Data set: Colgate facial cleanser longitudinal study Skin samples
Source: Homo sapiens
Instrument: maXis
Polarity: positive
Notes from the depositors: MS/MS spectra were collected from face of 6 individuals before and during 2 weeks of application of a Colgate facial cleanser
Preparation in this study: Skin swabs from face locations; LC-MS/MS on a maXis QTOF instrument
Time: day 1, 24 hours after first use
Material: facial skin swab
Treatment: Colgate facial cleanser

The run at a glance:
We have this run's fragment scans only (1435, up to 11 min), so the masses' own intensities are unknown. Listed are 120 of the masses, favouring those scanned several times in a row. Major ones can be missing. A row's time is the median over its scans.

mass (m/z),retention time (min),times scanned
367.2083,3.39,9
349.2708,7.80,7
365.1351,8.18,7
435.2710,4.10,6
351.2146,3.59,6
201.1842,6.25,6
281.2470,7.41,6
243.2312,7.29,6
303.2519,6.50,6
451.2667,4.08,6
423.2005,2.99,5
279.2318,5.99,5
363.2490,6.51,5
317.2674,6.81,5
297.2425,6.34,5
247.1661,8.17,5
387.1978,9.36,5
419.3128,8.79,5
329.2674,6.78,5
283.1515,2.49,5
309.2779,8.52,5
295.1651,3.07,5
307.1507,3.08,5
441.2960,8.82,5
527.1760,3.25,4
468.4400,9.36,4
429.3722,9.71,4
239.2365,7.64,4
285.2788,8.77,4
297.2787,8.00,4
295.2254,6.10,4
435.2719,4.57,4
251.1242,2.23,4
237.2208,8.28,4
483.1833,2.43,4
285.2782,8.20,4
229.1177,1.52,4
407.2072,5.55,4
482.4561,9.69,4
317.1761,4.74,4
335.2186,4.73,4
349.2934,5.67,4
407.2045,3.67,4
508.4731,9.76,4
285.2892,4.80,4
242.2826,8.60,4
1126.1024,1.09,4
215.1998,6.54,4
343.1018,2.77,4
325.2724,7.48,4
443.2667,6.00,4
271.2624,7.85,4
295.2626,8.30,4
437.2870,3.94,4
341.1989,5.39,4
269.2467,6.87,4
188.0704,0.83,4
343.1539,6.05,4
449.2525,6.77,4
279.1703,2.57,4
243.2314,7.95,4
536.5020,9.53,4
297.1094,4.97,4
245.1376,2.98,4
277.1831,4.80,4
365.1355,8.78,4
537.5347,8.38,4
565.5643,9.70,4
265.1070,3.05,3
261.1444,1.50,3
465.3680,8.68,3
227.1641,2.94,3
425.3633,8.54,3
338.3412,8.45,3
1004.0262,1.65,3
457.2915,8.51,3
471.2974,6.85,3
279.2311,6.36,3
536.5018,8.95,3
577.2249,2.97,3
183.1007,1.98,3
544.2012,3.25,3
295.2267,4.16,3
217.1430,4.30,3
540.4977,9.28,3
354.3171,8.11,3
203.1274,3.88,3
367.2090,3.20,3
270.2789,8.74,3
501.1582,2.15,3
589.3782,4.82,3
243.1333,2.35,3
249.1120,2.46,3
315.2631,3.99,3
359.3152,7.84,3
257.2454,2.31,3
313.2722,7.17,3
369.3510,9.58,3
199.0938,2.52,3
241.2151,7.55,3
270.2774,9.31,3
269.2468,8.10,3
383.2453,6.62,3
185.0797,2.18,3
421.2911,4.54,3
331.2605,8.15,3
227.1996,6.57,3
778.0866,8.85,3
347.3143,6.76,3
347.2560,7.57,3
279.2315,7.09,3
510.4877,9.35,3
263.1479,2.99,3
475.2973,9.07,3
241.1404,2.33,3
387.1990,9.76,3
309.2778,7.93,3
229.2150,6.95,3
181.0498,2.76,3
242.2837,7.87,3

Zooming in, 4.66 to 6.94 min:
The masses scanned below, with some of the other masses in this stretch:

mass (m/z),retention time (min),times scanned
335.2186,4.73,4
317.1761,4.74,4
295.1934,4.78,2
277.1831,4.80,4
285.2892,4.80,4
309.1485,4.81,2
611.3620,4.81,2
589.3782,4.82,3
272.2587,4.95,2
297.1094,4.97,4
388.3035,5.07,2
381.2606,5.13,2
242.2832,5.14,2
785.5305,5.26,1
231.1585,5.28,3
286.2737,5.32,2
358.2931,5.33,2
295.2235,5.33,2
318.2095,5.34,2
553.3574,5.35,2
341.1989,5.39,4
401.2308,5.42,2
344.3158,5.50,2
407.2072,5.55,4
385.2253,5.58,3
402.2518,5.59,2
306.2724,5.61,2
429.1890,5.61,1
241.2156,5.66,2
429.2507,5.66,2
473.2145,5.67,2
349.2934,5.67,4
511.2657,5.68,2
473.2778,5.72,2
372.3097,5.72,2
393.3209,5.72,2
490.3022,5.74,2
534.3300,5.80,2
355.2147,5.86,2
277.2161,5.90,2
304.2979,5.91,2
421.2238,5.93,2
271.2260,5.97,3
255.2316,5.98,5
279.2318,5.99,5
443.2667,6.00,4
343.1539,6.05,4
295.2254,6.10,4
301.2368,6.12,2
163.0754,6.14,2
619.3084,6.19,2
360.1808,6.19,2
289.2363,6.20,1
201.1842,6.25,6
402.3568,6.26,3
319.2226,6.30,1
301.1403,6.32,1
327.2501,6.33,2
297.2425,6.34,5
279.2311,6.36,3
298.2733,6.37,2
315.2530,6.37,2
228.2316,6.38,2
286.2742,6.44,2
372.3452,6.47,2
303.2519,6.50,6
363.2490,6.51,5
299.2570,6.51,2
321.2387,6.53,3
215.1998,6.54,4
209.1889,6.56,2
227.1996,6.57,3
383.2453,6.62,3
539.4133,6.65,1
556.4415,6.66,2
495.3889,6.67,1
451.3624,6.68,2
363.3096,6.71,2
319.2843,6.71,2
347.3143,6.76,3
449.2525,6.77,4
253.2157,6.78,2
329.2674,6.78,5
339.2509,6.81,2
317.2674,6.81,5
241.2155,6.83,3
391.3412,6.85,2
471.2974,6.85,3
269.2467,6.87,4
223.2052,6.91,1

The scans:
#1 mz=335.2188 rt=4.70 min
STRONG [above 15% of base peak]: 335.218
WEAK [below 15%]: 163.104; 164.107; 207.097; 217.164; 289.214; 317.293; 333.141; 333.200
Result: Tentative composition C20H31O4+. A better scan would help confirm this.

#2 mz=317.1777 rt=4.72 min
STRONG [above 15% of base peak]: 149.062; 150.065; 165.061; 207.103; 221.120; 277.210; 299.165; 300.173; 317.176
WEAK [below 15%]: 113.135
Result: Tentative composition C14H30NaO4S+. Another ion of the same compound would help confirm this. Confidence 0.68.

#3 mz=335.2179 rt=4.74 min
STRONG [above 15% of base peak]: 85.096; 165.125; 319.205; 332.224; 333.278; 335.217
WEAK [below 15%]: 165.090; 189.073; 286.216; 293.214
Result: Tentative composition C18H32NaO4+. A better scan would help confirm this.

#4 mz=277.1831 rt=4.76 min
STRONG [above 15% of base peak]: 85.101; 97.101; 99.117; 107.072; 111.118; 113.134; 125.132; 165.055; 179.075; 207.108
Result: Tentative composition C14H29O3S+. A better scan would help confirm this.

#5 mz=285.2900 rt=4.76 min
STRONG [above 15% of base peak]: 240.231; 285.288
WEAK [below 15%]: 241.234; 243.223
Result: C17H37N2O+; most likely C17H36N2O as [M+H]+. No structure assigned. A better scan would help confirm this. Confidence 0.90.
Structure candidates for C17H36N2O [M+H]+, most likely first:
  0.09 N-[3-(Dimethylamino)propyl]dodecanamide, CCCCCCCCCCCC(=O)NCCCN(C)C
  0.04 N-[2-(dimethylamino)ethyl]tridecanamide, CCCCCCCCCCCCC(=O)NCCN(C)C
  0.03 N-[3-(ethylamino)propyl]dodecanamide, CCCCCCCCCCCC(=O)NCCCNCC
  0.84 other

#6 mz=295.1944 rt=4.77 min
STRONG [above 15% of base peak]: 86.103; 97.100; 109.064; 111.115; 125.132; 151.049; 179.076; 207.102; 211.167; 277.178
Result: Tentative composition C14H31O4S+. A better scan would help confirm this. Some main peaks are unassigned, so the spectrum may be mixed.

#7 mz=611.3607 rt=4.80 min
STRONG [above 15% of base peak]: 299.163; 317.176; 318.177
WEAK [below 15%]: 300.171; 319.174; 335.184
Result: Tentative composition C28H60NaO8S2+. Confidence 0.67.

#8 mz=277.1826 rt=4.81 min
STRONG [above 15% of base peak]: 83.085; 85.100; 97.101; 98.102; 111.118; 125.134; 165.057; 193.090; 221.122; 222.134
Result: Fragments: 111.118 C8H15+, 85.100 C6H13+. Tentative composition C14H29O3S+. Confidence 0.63.

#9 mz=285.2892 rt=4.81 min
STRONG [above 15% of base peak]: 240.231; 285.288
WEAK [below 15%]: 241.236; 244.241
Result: C17H37N2O+; most likely C17H36N2O as [M+H]+. No structure assigned. A better scan would help confirm this. Confidence 0.90.
Structure candidates for C17H36N2O [M+H]+, most likely first:
  0.09 N-[3-(Dimethylamino)propyl]dodecanamide, CCCCCCCCCCCC(=O)NCCCN(C)C
  0.04 N-[2-(dimethylamino)ethyl]tridecanamide, CCCCCCCCCCCCC(=O)NCCN(C)C
  0.03 N-[3-(ethylamino)propyl]dodecanamide, CCCCCCCCCCCC(=O)NCCCNCC
  0.84 other

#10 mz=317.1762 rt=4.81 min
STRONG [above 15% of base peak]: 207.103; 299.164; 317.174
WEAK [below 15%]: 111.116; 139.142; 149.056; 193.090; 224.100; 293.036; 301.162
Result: The ion is C19H25O4+. A better scan would help confirm this. Confidence 0.95.
Structure candidates for C19H24O4 [M+H]+, most likely first:
  0.21 C=C(C)C1CC(C)=CC1c1c(O)cc(CCC)c(C(=O)O)c1O
  0.79 other

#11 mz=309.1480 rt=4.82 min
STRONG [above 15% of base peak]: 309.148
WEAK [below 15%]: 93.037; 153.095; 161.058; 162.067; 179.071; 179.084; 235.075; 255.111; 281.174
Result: Peaks explained: 235.075 C16H11O2+, 179.084 C14H11+, 179.071 C10H11O3+, 161.058 C10H9O2+. Tentative composition C20H21O3+.

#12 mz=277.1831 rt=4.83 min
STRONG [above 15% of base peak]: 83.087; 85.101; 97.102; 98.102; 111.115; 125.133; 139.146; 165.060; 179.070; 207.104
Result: Tentative composition C14H29O3S+. A better scan would help confirm this.

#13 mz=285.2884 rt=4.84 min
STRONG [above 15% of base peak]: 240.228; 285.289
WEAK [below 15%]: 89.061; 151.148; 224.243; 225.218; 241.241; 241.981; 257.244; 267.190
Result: The ion is C17H37N2O+. A better scan would help confirm this.

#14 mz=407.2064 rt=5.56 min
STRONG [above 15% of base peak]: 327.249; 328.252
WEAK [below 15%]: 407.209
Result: C17H36NaO7S+; most likely C17H36O7S as [M+Na]+. No structure assigned. Confidence 0.94. Likely class: Organic sulfuric acids and derivatives.
Structure candidates for C17H36O7S [M+Na]+, most likely first:
  0.46 2-[2-(2-undecoxyethoxy)ethoxy]ethyl hydrogen sulfate, CCCCCCCCCCCOCCOCCOCCOS(=O)(=O)O
  0.54 other

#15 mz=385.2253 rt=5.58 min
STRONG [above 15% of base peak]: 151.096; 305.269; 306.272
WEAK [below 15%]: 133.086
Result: Elutes with scan 14, and together they fit one molecule, C17H36O7S, as [M+Na]+ there and [M+H]+ here. Fragments: 305.269 C17H37O4+, 151.096 C6H15O4+, 133.086 C6H13O3+. [M+H]+ of C17H36O7S; a weak lead is 2-[2-(2-undecoxyethoxy)ethoxy]ethyl hydrogen sulfate, CCCCCCCCCCCOCCOCCOCCOS(=O)(=O)O or something close to it. Confidence 0.62. Likely class: Organic sulfuric acids and derivatives.

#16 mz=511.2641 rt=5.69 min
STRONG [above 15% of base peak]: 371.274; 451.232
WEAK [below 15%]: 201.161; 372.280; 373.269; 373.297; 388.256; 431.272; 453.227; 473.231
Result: Candidate ion formulas, none certain: C26H43N2O4S2+, score 0.11.

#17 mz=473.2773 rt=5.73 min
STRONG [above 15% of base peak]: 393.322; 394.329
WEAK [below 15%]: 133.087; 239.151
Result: The ion is C21H45O9S+. Another ion of the same compound would help confirm this. Confidence 0.92.

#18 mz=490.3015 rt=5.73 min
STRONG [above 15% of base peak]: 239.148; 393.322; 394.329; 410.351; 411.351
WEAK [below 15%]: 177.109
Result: Assigned ions: 393.322 C21H45O6+, 239.148 C10H23O6+. C21H48NO9S+; most likely C21H44O9S as [M+NH4]+. No structure assigned. Confidence 0.92. Likely class: Organic sulfuric acids and derivatives.
Structure candidates for C21H44O9S [M+NH4]+, most likely first:
  0.17 CCCCCCCCCCCOCCOCCOCCOCCOCCOS(=O)(=O)O (in silico)
  0.83 other

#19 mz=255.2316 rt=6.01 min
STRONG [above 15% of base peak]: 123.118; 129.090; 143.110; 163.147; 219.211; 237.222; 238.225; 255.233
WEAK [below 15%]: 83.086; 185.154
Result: The ion is C16H31O2+. Confidence 1.00.
Structure candidates for C16H30O2 [M+H]+, most likely first:
  0.14 5-Dodecyldihydro-2(3H)-furanone, CCCCCCCCCCCCC1CCC(=O)O1
  0.07 5-hexadecanolide, CCCCCCCCCCCC1CCCC(=O)O1
  0.79 other

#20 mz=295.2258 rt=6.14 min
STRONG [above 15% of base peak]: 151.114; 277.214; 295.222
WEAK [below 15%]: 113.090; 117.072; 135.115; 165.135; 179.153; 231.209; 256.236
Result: Fragments: 277.214 C18H29O2+, 231.209 C17H27+. C18H31O3+; most likely C18H30O3 as [M+H]+. No structure assigned. Confidence 0.93.

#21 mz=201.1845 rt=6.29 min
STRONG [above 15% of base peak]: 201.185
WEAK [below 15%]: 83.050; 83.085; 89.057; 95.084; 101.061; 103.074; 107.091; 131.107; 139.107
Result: Assigned ions: 103.074 C5H11O2+, 83.050 C5H7O+. The ion is C12H25O2+. Confidence 1.00.

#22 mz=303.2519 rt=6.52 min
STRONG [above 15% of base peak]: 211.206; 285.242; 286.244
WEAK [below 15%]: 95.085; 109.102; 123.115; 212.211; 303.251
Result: Losses: H2O (water) to 285.242. MG 14:0, C17H34O4, [M+H]+ (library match). (monoacylglycerol)

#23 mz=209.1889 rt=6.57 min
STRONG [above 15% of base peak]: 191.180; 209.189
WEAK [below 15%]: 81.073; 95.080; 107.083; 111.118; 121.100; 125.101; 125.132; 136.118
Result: The ion is C14H25O+. A better scan would help confirm this.

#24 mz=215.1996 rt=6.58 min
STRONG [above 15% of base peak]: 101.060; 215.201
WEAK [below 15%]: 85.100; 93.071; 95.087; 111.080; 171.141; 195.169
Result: Fragments: 101.060 C5H9O2+, 93.071 C7H9+. Tentative composition C13H27O2+. Confidence 0.88.
Structure candidates for C13H26O2 [M+H]+, most likely first:
  0.07 dodecyl formate, CCCCCCCCCCCCOC=O
  0.07 2-butyl-3-propylhexanoic acid, CCCCC(C(=O)O)C(CCC)CCC
  0.05 CCC(C)CCCC(C)CCCC(=O)O (in silico)
  0.81 other

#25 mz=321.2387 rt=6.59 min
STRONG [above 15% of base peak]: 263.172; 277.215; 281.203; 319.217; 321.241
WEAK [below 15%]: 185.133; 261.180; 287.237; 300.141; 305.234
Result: Tentative composition C18H34NaO3+. A better scan would help confirm this.

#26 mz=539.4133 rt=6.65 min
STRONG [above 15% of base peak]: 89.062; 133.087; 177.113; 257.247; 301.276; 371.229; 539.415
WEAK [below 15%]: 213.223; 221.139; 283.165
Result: Assigned product ions: 371.229 C16H35O9+, 301.276 C18H37O3+, 177.113 C8H17O4+. C28H59O9+; most likely C28H58O9 as [M+H]+. No structure assigned. Confidence 0.92. Likely class: Organooxygen compounds.
Structure candidates for C28H58O9 [M+H]+, most likely first:
  0.50 Octaethylene glycol monododecyl ether, CCCCCCCCCCCCOCCOCCOCCOCCOCCOCCOCCOCCO
  0.50 other

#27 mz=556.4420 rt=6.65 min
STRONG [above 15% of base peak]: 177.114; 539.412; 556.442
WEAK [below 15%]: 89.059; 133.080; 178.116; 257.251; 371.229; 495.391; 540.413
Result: Appears at about the same time as scan 26, and together they fit one molecule, C28H58O9, as [M+H]+ there and [M+NH4]+ here. So this ion is probably C28H62NO9+.

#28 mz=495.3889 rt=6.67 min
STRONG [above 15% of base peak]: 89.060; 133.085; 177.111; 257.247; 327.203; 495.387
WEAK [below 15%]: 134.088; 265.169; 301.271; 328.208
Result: Fragments: 327.203 C14H31O8+, 257.247 C16H33O2+, 177.111 C8H17O4+, 133.085 C6H13O3+. C26H55O8+; most likely C26H54O8 as [M+H]+. No structure assigned. Confidence 0.92. Likely class: Organooxygen compounds.
Structure candidates for C26H54O8 [M+H]+, most likely first:
  0.48 Dodecylheptaglycol, CCCCCCCCCCCCOCCOCCOCCOCCOCCOCCOCCO
  0.52 other

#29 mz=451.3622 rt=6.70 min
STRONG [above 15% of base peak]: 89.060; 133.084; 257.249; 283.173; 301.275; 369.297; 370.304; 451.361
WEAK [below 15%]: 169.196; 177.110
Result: C24H51O7+; most likely C24H50O7 as [M+H]+. No structure assigned. A better scan would help confirm this. Confidence 0.76.
Structure candidates for C24H50O7 [M+H]+, most likely first:
  0.34 Hexaethylene glycol monododecyl ether, CCCCCCCCCCCCOCCOCCOCCOCCOCCOCCO
  0.07 CCCCCCCCOCCOCCOCCOCCOCCOCCCCCCO
  0.04 CC(C)CC(C)CC(CC(C)C)OCCOCCOCCOCCOCCOCCO
  0.04 CCCCCCCC(CCCC)OCCOCCOCCOCCOCCOCCO
  0.03 CCCCCCCCOCCOCCOCCOCCOCCOCCOCCCC
  0.48 other

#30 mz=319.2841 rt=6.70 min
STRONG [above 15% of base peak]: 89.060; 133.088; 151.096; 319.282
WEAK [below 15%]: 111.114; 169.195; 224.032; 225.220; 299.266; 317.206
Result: C18H39O4+; most likely C18H38O4 as [M+H]+. No structure assigned. A better scan would help confirm this. Confidence 0.74.

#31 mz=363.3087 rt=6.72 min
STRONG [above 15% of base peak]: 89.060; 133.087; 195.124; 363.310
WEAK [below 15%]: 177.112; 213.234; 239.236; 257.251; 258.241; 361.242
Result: The ion is C20H43O5+. A better scan would help confirm this.

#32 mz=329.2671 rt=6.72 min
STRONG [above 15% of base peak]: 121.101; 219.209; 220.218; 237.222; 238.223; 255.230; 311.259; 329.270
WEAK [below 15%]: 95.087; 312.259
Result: Fragments: 237.222 C16H29O+, 219.209 C16H27+. Probably MG 16:1, C19H36O4, as [M+H]+. Confidence 0.81.

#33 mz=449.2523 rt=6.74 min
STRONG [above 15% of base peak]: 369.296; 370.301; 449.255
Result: [M+Na]+ of C20H42O7S; probably 2-[2-(2-tetradecoxyethoxy)ethoxy]ethyl hydrogen sulfate, CCCCCCCCCCCCCCOCCOCCOCCOS(=O)(=O)O or a near isomer. Confidence 0.79. Likely class: Organic sulfuric acids and derivatives.

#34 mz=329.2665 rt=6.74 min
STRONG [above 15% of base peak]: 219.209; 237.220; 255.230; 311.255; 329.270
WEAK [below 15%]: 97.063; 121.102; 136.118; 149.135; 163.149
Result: C19H37O4+; most likely C19H36O4 as [M+H]+. No structure assigned. A better scan would help confirm this. Confidence 0.82.

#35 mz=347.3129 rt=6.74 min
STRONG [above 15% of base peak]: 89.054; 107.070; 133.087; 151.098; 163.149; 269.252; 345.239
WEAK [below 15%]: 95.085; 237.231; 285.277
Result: Small ions: 107.070 C4H11O3+.

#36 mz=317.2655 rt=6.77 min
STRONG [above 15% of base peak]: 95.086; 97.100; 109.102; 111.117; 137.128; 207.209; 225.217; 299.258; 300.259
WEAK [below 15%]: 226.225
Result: C18H37O4+; most likely C18H36O4 as [M+H]+. No structure assigned. A better scan would help confirm this. Confidence 0.88.

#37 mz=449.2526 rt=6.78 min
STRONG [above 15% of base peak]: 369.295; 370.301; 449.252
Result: [M+Na]+ of C20H42O7S; probably 2-[2-(2-tetradecoxyethoxy)ethoxy]ethyl hydrogen sulfate, CCCCCCCCCCCCCCOCCOCCOCCOS(=O)(=O)O or a near isomer. Confidence 0.79. Likely class: Organic sulfuric acids and derivatives.

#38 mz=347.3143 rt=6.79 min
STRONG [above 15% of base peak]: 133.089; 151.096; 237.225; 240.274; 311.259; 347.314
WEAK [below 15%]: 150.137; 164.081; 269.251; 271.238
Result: C20H43O4+; most likely C20H42O4 as [M+H]+. No structure assigned. Some main peaks are unassigned, so the spectrum may be mixed.

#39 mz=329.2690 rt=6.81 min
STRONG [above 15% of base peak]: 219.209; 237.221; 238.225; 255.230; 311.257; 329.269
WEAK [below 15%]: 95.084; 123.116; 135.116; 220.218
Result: Assigned ions: 311.257 C19H35O3+, 255.230 C16H31O2+, 237.221 C16H29O+, 219.209 C16H27+, 135.116 C10H15+, 123.116 C9H15+. Probably MG 16:1, C19H36O4, as [M+H]+. Confidence 0.77.

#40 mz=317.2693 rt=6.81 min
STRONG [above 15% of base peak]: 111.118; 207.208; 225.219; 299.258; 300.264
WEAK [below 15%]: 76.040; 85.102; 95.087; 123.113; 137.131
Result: Tentatively the lipid MG 15:0 (C18H36O4, [M+H]+). A better scan would help confirm this. Confidence 0.54.

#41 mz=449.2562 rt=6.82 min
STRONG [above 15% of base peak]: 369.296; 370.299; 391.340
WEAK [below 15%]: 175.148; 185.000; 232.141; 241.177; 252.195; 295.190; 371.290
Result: [M+Na]+ of C20H42O7S; probably 2-[2-(2-tetradecoxyethoxy)ethoxy]ethyl hydrogen sulfate, CCCCCCCCCCCCCCOCCOCCOCCOS(=O)(=O)O or a near isomer. Confidence 0.74. Likely class: Organic sulfuric acids and derivatives. A better scan would help confirm this.

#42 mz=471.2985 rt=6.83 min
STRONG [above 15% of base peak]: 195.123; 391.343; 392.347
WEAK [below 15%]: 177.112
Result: Peaks explained: 391.343 C22H47O5+, 195.123 C8H19O5+. [M+H]+ of C22H46O8S; probably CCCCCCCCCCCCCCOCCOCCOCCOCCOS(=O)(=O)O or a near isomer. Confidence 0.72. Likely class: Organic sulfuric acids and derivatives.

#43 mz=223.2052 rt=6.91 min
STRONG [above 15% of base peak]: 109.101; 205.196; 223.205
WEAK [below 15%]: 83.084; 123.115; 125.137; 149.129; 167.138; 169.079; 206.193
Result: Assigned ions: 205.196 C15H25+, 109.101 C8H13+, 83.084 C6H11+. C15H27O+; most likely C15H26O as [M+H]+. No structure assigned. Confidence 0.94.
Structure candidates for C15H26O [M+H]+, most likely first:
  0.17 gamma-Eudesmol, CC1=C2CC(C(C)(C)O)CCC2(C)CCC1
  0.12 Guaiol(-), CC1CCC(C(C)(C)O)CC2=C1CCC2C
  0.09 Caryolan-1-ol, CC12CCCC(O)(C1)C1CC(C)(C)C1CC2
  0.04 2,6,6,9-tetramethyltricyclo[5.4.0.02,9]undecan-11-ol, CC1(C)CCCC2(C)C3C(O)CC2(C)CC31
  0.58 other

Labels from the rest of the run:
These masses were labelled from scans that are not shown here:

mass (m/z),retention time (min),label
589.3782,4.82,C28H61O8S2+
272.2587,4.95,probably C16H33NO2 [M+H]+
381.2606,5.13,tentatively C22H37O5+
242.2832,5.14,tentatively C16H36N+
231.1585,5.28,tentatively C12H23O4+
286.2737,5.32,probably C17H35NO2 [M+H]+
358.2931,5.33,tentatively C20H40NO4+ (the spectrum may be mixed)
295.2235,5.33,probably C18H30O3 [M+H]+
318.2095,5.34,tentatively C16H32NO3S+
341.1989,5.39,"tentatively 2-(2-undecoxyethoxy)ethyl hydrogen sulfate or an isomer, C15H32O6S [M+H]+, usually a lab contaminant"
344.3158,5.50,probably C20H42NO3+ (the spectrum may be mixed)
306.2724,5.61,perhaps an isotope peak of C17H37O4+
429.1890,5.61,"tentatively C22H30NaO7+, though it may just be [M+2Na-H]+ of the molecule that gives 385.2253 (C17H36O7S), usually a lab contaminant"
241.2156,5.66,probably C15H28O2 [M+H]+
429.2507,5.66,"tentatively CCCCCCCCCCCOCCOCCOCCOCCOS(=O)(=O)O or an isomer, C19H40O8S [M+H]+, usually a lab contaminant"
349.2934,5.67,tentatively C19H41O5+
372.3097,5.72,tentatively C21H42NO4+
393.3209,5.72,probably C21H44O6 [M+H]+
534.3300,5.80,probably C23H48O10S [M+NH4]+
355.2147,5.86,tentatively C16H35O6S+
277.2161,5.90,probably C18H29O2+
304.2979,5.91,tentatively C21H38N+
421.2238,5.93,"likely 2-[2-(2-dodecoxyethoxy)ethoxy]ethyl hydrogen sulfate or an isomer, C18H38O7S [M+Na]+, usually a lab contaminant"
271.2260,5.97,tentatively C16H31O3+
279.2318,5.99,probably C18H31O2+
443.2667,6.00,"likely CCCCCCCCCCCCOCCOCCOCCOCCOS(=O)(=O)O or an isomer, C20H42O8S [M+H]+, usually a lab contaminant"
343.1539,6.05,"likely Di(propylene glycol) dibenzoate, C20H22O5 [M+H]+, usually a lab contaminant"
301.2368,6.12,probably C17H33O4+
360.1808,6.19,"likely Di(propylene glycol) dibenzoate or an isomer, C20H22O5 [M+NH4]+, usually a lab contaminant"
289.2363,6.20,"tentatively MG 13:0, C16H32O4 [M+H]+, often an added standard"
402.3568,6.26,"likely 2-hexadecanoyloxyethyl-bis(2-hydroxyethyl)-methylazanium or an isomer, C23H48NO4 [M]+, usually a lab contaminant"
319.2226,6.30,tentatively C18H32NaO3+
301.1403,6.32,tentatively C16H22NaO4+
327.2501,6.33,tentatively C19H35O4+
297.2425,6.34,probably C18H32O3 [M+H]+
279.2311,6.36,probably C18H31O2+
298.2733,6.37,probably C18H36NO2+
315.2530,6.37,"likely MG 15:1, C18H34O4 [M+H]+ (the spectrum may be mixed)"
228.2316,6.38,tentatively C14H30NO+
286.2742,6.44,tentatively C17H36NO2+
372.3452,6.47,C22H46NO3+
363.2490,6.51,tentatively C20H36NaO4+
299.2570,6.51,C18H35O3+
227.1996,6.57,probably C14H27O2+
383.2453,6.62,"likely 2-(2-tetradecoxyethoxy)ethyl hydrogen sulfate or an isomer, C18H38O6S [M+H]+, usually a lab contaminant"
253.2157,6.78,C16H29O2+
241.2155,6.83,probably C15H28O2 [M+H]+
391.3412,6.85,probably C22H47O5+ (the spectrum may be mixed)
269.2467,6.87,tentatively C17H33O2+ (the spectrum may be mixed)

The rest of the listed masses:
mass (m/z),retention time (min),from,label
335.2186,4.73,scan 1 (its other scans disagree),tentatively C20H31O4+
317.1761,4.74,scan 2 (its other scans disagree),tentatively C14H30NaO4S+
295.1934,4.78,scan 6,tentatively C14H31O4S+ (the spectrum may be mixed)
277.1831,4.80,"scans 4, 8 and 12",tentatively C14H29O3S+
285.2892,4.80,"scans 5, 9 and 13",probably C17H36N2O [M+H]+
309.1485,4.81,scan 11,tentatively C20H21O3+
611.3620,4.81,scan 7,tentatively C28H60NaO8S2+
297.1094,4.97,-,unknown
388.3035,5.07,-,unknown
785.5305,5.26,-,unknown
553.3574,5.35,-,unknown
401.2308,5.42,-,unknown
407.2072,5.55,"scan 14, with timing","probably [M+Na]+ of the molecule that gives 385.2253 (C17H36O7S), usually a lab contaminant"
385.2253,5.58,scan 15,"tentatively 2-[2-(2-undecoxyethoxy)ethoxy]ethyl hydrogen sulfate or an isomer, C17H36O7S [M+H]+, usually a lab contaminant"
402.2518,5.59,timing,"probably [M+NH4]+ of the molecule that gives 385.2253 (C17H36O7S), usually a lab contaminant"
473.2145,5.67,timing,"probably [M+2Na-H]+ of the molecule that gives 429.2507 (tentatively CCCCCCCCCCCOCCOCCOCCOCCOS(=O)(=O)O or an isomer), usually a lab contaminant"
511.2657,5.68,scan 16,unknown
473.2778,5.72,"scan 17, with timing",probably [M+H]+ of the molecule that gives 490.3022 (C21H44O9S)
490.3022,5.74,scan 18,probably C21H44O9S [M+NH4]+
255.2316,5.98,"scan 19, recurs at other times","C16H31O2+ (perhaps background, or a peak's tail)"
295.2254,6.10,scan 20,probably C18H30O3 [M+H]+
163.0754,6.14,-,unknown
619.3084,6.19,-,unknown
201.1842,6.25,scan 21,C12H25O2+
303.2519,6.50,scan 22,"putatively MG 14:0, C17H34O4 [M+H]+"
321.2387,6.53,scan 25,tentatively C18H34NaO3+
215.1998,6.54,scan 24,tentatively C13H27O2+
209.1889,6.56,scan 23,probably C14H25O+
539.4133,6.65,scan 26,"probably C28H58O9 [M+H]+, in a PEG-type series, so probably a contaminant"
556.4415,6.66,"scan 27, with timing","probably [M+NH4]+ of the molecule that gives 539.4133 (C28H58O9), in a PEG-type series, so probably a contaminant"
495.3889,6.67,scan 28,"probably C26H54O8 [M+H]+, in a PEG-type series, so probably a contaminant"
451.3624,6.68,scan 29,"probably C24H50O7 [M+H]+, in a PEG-type series, so probably a contaminant"
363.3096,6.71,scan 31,"probably C20H43O5+, in a PEG-type series, so probably a contaminant"
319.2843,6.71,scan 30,"probably C18H38O4 [M+H]+, in a PEG-type series, so probably a contaminant"
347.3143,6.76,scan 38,probably C20H42O4 [M+H]+ (the spectrum may be mixed)
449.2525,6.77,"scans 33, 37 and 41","likely 2-[2-(2-tetradecoxyethoxy)ethoxy]ethyl hydrogen sulfate or an isomer, C20H42O7S [M+Na]+, usually a lab contaminant"
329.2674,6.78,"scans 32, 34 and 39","likely MG 16:1, C19H36O4 [M+H]+"
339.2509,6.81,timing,probably [M+Na]+ of the molecule that gives 317.2674 (tentatively MG 15:0)
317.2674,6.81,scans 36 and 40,"tentatively MG 15:0, C18H36O4 [M+H]+"
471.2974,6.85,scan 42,"likely CCCCCCCCCCCCCCOCCOCCOCCOCCOS(=O)(=O)O or an isomer, C22H46O8S [M+H]+, usually a lab contaminant"
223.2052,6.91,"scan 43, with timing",probably [M+H-H2O]+ of the molecule that gives 241.2155 (C15H28O2)

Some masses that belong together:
- At 5.58 min, 3 masses probably come from one molecule, tentatively 2-[2-(2-undecoxyethoxy)ethoxy]ethyl hydrogen sulfate or an isomer (C17H36O7S), usually a lab contaminant: 385.2253 [M+H]+, 407.2072 [M+Na]+ and 402.2518 [M+NH4]+.
- At 5.66 min, 2 masses probably come from one molecule, tentatively CCCCCCCCCCCOCCOCCOCCOCCOS(=O)(=O)O or an isomer (C19H40O8S), usually a lab contaminant: 429.2507 [M+H]+ and 473.2145 [M+2Na-H]+.
- At 5.74 min, 2 masses probably come from one molecule, C21H44O9S: 490.3022 [M+NH4]+ and 473.2778 [M+H]+.
- At 6.65 min, 2 masses probably come from one molecule, C28H58O9, in a PEG-type series, so probably a contaminant: 539.4133 [M+H]+ and 556.4415 [M+NH4]+.
- At 6.81 min, 2 masses probably come from one molecule, tentatively MG 15:0 (C18H36O4): 317.2674 [M+H]+ and 339.2509 [M+Na]+.
- At 6.83 min, 2 masses probably come from one molecule, C15H28O2: 241.2155 [M+H]+ and 223.2052 [M+H-H2O]+.